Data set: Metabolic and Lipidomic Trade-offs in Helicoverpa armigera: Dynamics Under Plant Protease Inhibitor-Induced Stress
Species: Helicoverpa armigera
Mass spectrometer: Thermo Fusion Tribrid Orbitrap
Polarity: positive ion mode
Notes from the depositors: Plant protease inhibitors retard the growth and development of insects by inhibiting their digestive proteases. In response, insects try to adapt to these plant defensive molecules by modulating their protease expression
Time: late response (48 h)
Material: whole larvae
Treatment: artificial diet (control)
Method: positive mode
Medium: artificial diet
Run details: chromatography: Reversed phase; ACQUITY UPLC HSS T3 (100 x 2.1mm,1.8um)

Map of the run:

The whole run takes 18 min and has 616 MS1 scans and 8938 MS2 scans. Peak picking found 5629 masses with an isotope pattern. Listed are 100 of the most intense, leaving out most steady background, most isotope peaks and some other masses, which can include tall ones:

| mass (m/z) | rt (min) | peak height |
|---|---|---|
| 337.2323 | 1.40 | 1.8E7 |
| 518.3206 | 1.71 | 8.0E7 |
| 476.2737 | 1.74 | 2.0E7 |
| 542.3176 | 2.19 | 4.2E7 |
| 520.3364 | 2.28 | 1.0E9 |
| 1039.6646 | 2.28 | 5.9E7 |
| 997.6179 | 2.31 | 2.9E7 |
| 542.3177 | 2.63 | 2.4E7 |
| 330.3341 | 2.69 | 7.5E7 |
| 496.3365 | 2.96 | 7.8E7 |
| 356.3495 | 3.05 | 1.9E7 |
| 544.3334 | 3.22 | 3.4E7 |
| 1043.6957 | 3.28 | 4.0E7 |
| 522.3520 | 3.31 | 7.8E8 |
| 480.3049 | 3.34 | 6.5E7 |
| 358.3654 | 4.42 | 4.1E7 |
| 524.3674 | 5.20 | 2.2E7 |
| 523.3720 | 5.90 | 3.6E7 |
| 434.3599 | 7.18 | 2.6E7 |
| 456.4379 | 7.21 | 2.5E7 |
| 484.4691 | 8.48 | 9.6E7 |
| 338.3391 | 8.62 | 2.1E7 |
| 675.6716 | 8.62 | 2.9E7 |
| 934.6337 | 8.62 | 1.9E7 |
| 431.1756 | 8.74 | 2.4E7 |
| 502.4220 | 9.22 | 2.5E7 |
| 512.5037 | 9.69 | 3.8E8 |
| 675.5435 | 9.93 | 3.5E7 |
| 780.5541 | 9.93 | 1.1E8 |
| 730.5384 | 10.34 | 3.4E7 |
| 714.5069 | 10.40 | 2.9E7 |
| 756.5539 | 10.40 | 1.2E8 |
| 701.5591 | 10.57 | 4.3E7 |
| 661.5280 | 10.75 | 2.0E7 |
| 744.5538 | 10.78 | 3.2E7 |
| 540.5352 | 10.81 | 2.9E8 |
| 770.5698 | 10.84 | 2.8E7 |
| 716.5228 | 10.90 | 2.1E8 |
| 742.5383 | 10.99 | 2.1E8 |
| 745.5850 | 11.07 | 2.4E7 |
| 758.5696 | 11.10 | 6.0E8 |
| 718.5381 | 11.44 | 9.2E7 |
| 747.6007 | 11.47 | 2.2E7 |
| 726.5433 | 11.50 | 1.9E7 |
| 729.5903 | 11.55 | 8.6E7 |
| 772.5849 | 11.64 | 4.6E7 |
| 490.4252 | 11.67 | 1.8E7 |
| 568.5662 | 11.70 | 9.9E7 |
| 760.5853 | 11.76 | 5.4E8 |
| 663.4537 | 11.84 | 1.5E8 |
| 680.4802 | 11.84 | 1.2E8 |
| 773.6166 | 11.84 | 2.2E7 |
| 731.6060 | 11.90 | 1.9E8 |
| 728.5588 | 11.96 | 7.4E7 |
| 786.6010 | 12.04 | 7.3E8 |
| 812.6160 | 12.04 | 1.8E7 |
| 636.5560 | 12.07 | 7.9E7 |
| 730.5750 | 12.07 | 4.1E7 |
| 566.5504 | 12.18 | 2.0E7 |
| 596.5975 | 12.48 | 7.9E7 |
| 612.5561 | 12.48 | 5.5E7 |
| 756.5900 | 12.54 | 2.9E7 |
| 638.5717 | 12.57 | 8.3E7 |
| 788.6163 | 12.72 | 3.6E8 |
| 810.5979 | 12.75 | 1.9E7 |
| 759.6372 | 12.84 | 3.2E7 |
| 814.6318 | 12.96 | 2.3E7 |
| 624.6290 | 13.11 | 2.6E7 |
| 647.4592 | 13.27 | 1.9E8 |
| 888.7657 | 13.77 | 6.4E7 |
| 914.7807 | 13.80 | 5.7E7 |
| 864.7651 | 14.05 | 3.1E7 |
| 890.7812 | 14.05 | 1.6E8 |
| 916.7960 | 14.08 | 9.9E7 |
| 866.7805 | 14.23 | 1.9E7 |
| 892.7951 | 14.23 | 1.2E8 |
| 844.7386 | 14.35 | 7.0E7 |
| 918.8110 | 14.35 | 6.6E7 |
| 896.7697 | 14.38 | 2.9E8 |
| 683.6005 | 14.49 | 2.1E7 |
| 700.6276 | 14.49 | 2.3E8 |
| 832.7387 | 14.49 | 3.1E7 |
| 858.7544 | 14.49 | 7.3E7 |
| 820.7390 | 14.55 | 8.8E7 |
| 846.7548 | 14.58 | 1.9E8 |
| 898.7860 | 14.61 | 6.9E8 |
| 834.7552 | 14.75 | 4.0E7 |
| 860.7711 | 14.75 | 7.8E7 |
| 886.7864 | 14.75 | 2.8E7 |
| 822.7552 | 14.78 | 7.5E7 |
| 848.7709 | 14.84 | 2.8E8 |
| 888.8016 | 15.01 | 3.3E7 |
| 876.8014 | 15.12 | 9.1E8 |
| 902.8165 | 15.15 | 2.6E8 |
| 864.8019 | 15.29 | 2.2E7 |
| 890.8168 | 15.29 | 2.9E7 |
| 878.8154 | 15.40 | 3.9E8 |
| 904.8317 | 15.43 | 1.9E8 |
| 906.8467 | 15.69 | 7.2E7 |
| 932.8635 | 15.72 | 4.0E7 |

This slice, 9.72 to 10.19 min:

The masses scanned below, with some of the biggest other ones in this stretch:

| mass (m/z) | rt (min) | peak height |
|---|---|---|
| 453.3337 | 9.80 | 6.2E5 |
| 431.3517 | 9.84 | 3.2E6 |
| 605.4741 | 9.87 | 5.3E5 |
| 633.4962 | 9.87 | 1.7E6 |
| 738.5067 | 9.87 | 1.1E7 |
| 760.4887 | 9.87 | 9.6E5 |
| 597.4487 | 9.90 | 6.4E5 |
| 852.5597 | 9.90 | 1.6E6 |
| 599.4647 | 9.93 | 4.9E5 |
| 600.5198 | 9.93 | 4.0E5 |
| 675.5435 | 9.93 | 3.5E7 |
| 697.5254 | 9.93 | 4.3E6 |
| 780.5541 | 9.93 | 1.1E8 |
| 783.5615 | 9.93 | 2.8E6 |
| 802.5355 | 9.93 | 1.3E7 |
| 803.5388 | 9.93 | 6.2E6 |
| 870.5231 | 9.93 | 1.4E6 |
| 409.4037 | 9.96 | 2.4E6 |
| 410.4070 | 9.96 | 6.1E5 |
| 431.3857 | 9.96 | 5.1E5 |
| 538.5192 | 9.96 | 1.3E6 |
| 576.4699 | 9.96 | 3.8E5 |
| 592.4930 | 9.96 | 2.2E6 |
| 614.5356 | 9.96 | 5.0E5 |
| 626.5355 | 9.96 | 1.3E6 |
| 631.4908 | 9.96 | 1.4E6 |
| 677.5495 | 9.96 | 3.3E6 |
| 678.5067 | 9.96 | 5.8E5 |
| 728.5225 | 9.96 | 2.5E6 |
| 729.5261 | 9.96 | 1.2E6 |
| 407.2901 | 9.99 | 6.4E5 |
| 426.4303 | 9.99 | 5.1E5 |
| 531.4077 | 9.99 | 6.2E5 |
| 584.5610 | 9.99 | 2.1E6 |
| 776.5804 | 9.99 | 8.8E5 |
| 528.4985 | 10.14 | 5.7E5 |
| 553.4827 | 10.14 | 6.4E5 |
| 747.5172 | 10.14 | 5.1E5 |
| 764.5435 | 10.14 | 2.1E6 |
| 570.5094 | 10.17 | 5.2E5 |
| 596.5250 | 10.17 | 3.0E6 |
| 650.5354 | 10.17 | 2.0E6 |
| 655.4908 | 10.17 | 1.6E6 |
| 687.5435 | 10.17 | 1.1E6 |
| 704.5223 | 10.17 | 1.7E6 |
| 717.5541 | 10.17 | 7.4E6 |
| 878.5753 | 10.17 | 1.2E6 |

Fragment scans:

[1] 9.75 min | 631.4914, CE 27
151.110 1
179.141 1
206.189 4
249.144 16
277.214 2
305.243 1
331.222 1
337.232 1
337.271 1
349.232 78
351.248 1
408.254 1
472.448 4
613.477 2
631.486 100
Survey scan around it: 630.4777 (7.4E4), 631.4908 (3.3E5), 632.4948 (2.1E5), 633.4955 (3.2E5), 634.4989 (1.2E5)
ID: Tentative composition C39H67O6+. This ion alone may not settle the call.
Fragment ions:
349.232 C21H33O4+
631.486 C39H67O6+ (precursor)

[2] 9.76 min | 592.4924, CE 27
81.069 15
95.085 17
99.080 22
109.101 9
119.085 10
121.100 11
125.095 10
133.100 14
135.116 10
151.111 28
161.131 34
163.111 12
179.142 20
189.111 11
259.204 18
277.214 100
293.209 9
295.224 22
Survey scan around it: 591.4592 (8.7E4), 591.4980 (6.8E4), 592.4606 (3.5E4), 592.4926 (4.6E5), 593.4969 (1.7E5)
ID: Tentative composition C36H66NO5+.
Fragment ions:
81.069 C6H9+
95.085 C7H11+
99.080 C6H11O+
109.101 C8H13+
119.085 C9H11+
121.100 C9H13+
125.095 C8H13O+
133.100 C10H13+
135.116 C10H15+
151.111 C10H15O+
161.131 C12H17+
163.111 C11H15O+
179.142 C12H19O+
189.111 C9H17O4+
259.204 C18H27O+
277.214 C18H29O2+
293.209 C18H29O3+
295.224 C18H31O3+

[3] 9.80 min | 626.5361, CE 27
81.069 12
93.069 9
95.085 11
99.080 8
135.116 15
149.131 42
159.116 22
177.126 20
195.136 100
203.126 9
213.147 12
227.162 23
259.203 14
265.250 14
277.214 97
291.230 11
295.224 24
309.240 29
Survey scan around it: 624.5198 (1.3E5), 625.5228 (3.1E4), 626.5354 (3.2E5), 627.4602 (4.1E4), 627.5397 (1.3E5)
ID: Ion C37H72NO6+, likely [M+NH4]+ of C37H68O6; structure open.
Fragment ions:
81.069 C6H9+
93.069 C7H9+
95.085 C7H11+
99.080 C6H11O+
135.116 C10H15+
149.131 C11H17+
159.116 C12H15+
177.126 C12H17O+
195.136 C12H19O2+
203.126 C10H19O4+
213.147 C12H21O3+
227.162 C13H23O3+
259.203 C18H27O+
265.250 C18H33O+
277.214 C18H29O2+
291.230 C19H31O2+
295.224 C18H31O3+
309.240 C19H33O3+

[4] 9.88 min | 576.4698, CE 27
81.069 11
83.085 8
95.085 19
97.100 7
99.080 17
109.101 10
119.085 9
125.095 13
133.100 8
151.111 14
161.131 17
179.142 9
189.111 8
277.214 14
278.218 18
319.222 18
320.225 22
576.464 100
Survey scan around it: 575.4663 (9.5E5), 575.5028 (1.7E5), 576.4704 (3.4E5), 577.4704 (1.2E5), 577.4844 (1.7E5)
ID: Small ions: 161.131 C12H17+, 133.100 C10H13+, 119.085 C9H11+, 109.101 C8H13+, 97.100 C7H13+, 95.085 C7H11+, 83.085 C6H11+, 81.069 C6H9+. No confident formula. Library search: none.

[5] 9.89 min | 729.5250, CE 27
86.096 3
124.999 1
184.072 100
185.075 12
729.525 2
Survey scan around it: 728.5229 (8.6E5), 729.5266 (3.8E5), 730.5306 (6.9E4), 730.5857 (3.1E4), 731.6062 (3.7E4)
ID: Lipid PC 32:3 (C40H74NO8P, [M+H]+); chains and positions are not fixed. What was isolated is the M+1 isotope of that ion.

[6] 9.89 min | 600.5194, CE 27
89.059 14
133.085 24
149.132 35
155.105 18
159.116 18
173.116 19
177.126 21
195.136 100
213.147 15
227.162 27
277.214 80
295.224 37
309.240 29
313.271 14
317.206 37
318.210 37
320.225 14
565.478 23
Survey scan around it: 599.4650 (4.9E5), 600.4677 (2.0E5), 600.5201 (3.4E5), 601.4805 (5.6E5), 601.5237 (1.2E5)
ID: Tentative composition C35H70NO6+.
Fragment ions:
149.132 C11H17+
155.105 C9H15O2+
159.116 C12H15+
173.116 C9H17O3+
177.126 C12H17O+
195.136 C12H19O2+
213.147 C12H21O3+
227.162 C13H23O3+
277.214 C18H29O2+
295.224 C18H31O3+
309.240 C19H33O3+
313.271 C19H37O3+
565.478 C35H65O5+ loss of H2O + NH3

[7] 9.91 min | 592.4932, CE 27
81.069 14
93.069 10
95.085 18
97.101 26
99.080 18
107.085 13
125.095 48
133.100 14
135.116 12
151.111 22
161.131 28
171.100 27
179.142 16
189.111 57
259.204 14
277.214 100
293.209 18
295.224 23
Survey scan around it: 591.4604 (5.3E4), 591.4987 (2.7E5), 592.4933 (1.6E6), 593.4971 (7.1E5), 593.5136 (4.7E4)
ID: Tentative composition C36H66NO5+.
Fragment ions:
81.069 C6H9+
93.069 C7H9+
95.085 C7H11+
97.101 C7H13+
99.080 C6H11O+
107.085 C8H11+
125.095 C8H13O+
133.100 C10H13+
135.116 C10H15+
151.111 C10H15O+
161.131 C12H17+
171.100 C9H15O3+
179.142 C12H19O+
189.111 C9H17O4+
259.204 C18H27O+
277.214 C18H29O2+
293.209 C18H29O3+
295.224 C18H31O3+

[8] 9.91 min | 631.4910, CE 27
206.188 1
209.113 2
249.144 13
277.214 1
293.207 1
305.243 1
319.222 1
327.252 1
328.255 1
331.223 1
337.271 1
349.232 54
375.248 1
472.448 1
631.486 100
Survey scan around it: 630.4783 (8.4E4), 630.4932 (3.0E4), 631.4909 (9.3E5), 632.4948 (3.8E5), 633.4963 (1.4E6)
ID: Elutes with scan 3, and together they fit one molecule, C37H68O6, as [M+NH4]+ there and [M+Na]+ here. Without that clue: Candidate ion formulas, none certain: C34H67N2O8+, score 0.13. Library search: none.

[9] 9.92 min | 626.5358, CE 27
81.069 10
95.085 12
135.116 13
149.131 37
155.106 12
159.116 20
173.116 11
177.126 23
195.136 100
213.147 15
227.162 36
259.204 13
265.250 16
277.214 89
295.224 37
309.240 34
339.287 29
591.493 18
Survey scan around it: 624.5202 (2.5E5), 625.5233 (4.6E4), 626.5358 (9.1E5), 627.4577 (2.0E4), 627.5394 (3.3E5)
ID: Ion C37H72NO6+, likely [M+NH4]+ of C37H68O6; structure open.
Fragment ions:
81.069 C6H9+
95.085 C7H11+
135.116 C10H15+
149.131 C11H17+
155.106 C9H15O2+
159.116 C12H15+
173.116 C9H17O3+
177.126 C12H17O+
195.136 C12H19O2+
213.147 C12H21O3+
227.162 C13H23O3+
259.204 C18H27O+
265.250 C18H33O+
277.214 C18H29O2+
295.224 C18H31O3+
309.240 C19H33O3+
339.287 C21H39O3+
591.493 C37H67O5+ loss of H2O + NH3

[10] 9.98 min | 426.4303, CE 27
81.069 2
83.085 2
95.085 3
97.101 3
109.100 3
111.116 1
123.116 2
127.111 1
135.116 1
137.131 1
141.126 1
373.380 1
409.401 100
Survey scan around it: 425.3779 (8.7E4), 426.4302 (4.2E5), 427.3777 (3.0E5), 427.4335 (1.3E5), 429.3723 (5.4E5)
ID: The ion is C27H56NO2+.
Fragment ions:
409.401 C27H53O2+ loss of NH3

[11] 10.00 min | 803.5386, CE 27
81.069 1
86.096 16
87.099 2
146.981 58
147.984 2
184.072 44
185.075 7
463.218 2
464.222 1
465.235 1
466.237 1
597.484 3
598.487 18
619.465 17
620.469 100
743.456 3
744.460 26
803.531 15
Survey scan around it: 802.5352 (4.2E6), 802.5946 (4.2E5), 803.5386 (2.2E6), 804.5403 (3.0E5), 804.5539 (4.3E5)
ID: Lipid PC 36:5 (C44H78NO8P, [M+Na]+); chains and positions are not fixed. What was isolated is the M+1 isotope of that ion.

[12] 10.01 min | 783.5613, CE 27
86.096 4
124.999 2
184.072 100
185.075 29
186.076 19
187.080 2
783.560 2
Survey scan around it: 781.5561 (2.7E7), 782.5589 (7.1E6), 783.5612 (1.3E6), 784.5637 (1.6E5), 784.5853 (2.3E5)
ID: Tentative composition C43H80N2O8P+. This ion alone may not settle the call.
Fragment ions:
184.072 C5H15NO4P+
783.560 C43H80N2O8P+ (precursor)

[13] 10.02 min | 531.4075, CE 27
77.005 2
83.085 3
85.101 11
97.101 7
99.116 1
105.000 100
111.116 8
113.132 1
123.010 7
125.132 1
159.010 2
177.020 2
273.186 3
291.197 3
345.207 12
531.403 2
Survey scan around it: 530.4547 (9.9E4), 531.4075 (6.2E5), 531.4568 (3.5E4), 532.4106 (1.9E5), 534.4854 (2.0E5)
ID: Ion C30H59O5S+, likely [M+H]+ of C30H58O5S; structure open. Likely class: Carboxylic acids and derivatives.
Candidates for C30H58O5S [M+H]+, with the chance of each:
Didodecyl 3,3'-sulphinylbispropionate, CCCCCCCCCCCCOC(=O)CC[S+]([O-])CCC(=O)OCCCCCCCCCCCC (0.44)
CCCCCCCCCCCCOC(=O)CCSCCC(=O)OCCCCCCC(O)CCCCC (0.04)
CCCCCCCCCCCCOC(=O)CCSCC(O)C(=O)OCCCCCCCCCCCC (0.03)
CCCCCCCCCCCCOC(=O)CCSCCC(=O)OCCCCCCCCCCCCO (in silico) (0.03)
other (0.46)
Fragment ions:
85.101 C6H13+
97.101 C7H13+
105.000 C3H5O2S+
111.116 C8H15+
123.010 C3H7O3S+
345.207 C18H33O4S+
531.403 C30H59O5S+ (precursor)

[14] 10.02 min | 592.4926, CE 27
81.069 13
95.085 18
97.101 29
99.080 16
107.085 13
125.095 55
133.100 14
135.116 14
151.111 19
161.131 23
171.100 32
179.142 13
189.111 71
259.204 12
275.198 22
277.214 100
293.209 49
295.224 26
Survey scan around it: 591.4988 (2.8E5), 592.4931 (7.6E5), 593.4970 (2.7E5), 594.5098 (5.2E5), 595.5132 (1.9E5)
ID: Tentative composition C36H66NO5+.
Fragment ions:
81.069 C6H9+
95.085 C7H11+
97.101 C7H13+
99.080 C6H11O+
107.085 C8H11+
125.095 C8H13O+
133.100 C10H13+
135.116 C10H15+
151.111 C10H15O+
161.131 C12H17+
171.100 C9H15O3+
179.142 C12H19O+
189.111 C9H17O4+
259.204 C18H27O+
275.198 C18H27O2+
277.214 C18H29O2+
293.209 C18H29O3+
295.224 C18H31O3+

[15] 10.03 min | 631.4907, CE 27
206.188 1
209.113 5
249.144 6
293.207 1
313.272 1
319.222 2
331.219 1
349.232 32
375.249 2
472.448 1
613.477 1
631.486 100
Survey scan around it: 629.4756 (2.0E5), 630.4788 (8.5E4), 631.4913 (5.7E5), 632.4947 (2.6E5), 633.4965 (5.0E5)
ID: This mass peaks at the same time as that of scan 3, and together they fit one molecule, C37H68O6, as [M+NH4]+ there and [M+Na]+ here. From this scan alone: Candidate ion formulas, none certain: C34H67N2O8+, score 0.40. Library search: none.

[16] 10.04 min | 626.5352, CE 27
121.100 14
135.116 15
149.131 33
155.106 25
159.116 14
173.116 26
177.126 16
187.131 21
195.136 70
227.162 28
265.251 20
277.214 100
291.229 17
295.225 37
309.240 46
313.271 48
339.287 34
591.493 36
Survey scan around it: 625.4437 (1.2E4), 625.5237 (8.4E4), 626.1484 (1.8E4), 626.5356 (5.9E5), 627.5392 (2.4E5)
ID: Tentative composition C37H72NO6+.
Fragment ions:
121.100 C9H13+
135.116 C10H15+
149.131 C11H17+
155.106 C9H15O2+
159.116 C12H15+
173.116 C9H17O3+
177.126 C12H17O+
187.131 C10H19O3+
195.136 C12H19O2+
227.162 C13H23O3+
265.251 C18H33O+
277.214 C18H29O2+
291.229 C19H31O2+
295.225 C18H31O3+
309.240 C19H33O3+
313.271 C19H37O3+
339.287 C21H39O3+
591.493 C37H67O5+ loss of H2O + NH3

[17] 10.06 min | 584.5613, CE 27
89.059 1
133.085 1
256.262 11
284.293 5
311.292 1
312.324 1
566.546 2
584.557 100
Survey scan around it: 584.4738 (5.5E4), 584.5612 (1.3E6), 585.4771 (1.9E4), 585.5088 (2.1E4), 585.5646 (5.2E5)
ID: The ion is C36H74NO4+. Likely class: Sphingolipids.
Fragment ions:
256.262 C16H34NO+
284.293 C18H38NO+
311.292 C20H39O2+
312.324 C20H42NO+
566.546 C36H72NO3+ loss of H2O
584.557 C36H74NO4+ (precursor)

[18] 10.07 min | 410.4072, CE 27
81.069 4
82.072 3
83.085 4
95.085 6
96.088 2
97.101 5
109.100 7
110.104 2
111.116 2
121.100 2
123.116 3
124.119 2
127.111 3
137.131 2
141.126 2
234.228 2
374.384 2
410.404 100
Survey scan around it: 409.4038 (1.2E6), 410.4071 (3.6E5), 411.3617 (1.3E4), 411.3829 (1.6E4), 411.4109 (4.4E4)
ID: Ion C27H53O2+, likely [M+H]+ of C27H52O2; structure open. What was isolated is the M+1 isotope of that ion.

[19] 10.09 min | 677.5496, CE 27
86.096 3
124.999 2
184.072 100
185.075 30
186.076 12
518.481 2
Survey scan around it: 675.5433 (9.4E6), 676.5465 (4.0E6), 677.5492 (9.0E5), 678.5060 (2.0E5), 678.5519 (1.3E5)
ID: Tentatively the lipid SM 32:1;O2 (C37H75N2O6P, [M+H]+). What was isolated is the M+2 isotope of that ion.

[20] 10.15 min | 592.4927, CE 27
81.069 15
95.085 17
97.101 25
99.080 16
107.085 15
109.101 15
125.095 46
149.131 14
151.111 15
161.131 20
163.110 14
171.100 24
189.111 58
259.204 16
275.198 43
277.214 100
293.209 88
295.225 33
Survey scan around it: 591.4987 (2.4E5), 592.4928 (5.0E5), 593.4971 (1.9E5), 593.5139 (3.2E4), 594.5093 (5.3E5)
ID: The ion is C34H67NNaO5+. This ion alone may not settle the call.
Fragment ions:
81.069 C6H9+
95.085 C7H11+
97.101 C7H13+
99.080 C6H11O+
107.085 C8H11+
109.101 C8H13+
125.095 C8H13O+
149.131 C11H17+
151.111 C10H15O+
161.131 C12H17+
163.110 C11H15O+
171.100 C9H15O3+
189.111 C9H17O4+

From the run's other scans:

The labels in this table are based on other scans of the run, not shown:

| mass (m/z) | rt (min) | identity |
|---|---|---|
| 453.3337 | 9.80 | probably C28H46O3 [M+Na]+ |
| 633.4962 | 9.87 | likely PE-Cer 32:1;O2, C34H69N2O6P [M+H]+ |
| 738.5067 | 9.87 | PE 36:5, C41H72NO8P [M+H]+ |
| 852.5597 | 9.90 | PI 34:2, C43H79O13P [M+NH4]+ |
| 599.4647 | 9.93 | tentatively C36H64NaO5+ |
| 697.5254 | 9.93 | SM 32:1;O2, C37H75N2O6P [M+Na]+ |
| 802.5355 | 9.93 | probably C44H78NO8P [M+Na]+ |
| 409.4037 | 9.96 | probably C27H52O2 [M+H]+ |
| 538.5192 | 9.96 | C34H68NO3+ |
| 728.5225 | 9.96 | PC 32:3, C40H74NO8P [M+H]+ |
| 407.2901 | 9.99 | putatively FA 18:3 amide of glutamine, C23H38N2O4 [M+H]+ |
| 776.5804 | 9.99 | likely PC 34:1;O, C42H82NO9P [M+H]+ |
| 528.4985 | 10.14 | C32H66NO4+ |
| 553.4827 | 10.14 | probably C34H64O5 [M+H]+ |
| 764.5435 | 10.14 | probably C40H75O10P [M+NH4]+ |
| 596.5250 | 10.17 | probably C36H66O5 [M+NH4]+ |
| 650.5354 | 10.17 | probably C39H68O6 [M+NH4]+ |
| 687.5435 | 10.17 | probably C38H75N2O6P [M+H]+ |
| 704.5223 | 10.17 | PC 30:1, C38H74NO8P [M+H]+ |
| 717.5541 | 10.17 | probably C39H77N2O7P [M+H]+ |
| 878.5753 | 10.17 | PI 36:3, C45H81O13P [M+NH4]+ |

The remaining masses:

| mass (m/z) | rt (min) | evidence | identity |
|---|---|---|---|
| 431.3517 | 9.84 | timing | probably [M+H]+ of the molecule that gives 453.3337 (C28H46O3) |
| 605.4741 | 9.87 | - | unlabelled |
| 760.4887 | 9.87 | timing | probably [M+Na]+ of the molecule that gives 738.5067 (PE 36:5) |
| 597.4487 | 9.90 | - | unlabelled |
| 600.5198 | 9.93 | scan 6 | tentatively C35H70NO6+ |
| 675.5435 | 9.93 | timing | probably [M+H]+ of the molecule that gives 697.5254 (SM 32:1;O2) |
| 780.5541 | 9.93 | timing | probably [M+H]+ of the molecule that gives 802.5355 (C44H78NO8P) |
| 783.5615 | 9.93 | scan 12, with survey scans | probably an isotope peak of 780.5541, and not the ion that its scan alone suggests |
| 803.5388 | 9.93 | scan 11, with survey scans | probably an isotope peak of 802.5355 |
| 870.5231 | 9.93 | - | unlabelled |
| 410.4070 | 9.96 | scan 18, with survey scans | probably an isotope peak of 409.4037 |
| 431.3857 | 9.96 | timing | probably [M+Na]+ of the molecule that gives 409.4037 (C27H52O2) |
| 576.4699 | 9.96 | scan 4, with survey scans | probably an isotope peak of 575.4662 |
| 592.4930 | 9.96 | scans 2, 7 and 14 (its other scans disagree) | tentatively C36H66NO5+ |
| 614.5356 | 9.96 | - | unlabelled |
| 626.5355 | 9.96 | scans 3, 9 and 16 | probably C37H68O6 [M+NH4]+ |
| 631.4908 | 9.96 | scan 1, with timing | tentatively C39H67O6+, though it may just be [M+Na]+ of the molecule that gives 626.5355 (C37H68O6) |
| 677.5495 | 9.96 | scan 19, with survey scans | probably an isotope peak of 675.5435 |
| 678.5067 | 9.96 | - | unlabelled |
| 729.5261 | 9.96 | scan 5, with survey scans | probably an isotope peak of 728.5225 |
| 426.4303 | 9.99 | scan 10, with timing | probably [M+NH4]+ of the molecule that gives 409.4037 (C27H52O2) |
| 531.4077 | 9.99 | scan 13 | probably C30H58O5S [M+H]+ |
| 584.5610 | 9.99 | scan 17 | C36H74NO4+ |
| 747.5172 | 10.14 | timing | probably [M+H]+ of the molecule that gives 764.5435 (C40H75O10P) |
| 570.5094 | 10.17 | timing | probably [M+NH4]+ of the molecule that gives 553.4827 (C34H64O5) |
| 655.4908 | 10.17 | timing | probably [M+Na]+ of the molecule that gives 650.5354 (C39H68O6) |

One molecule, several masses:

- At 9.80 min, 2 masses probably come from one molecule, C28H46O3: 453.3337 [M+Na]+ and 431.3517 [M+H]+.
- At 9.87 min, 2 masses probably come from one molecule, PE 36:5 (C41H72NO8P): 738.5067 [M+H]+ and 760.4887 [M+Na]+.
- At 9.93 min, 2 masses probably come from one molecule, SM 32:1;O2 (C37H75N2O6P): 697.5254 [M+Na]+ and 675.5435 [M+H]+.
- At 9.93 min, 2 masses probably come from one molecule, C44H78NO8P: 802.5355 [M+Na]+ and 780.5541 [M+H]+.
- At 9.96 min, 3 masses probably come from one molecule, C27H52O2: 409.4037 [M+H]+, 431.3857 [M+Na]+ and 426.4303 [M+NH4]+.
- At 10.14 min, 2 masses probably come from one molecule, C40H75O10P: 764.5435 [M+NH4]+ and 747.5172 [M+H]+.
- At 10.14 min, 2 masses probably come from one molecule, C34H64O5: 553.4827 [M+H]+ and 570.5094 [M+NH4]+.
- At 10.17 min, 2 masses probably come from one molecule, C39H68O6: 650.5354 [M+NH4]+ and 655.4908 [M+Na]+.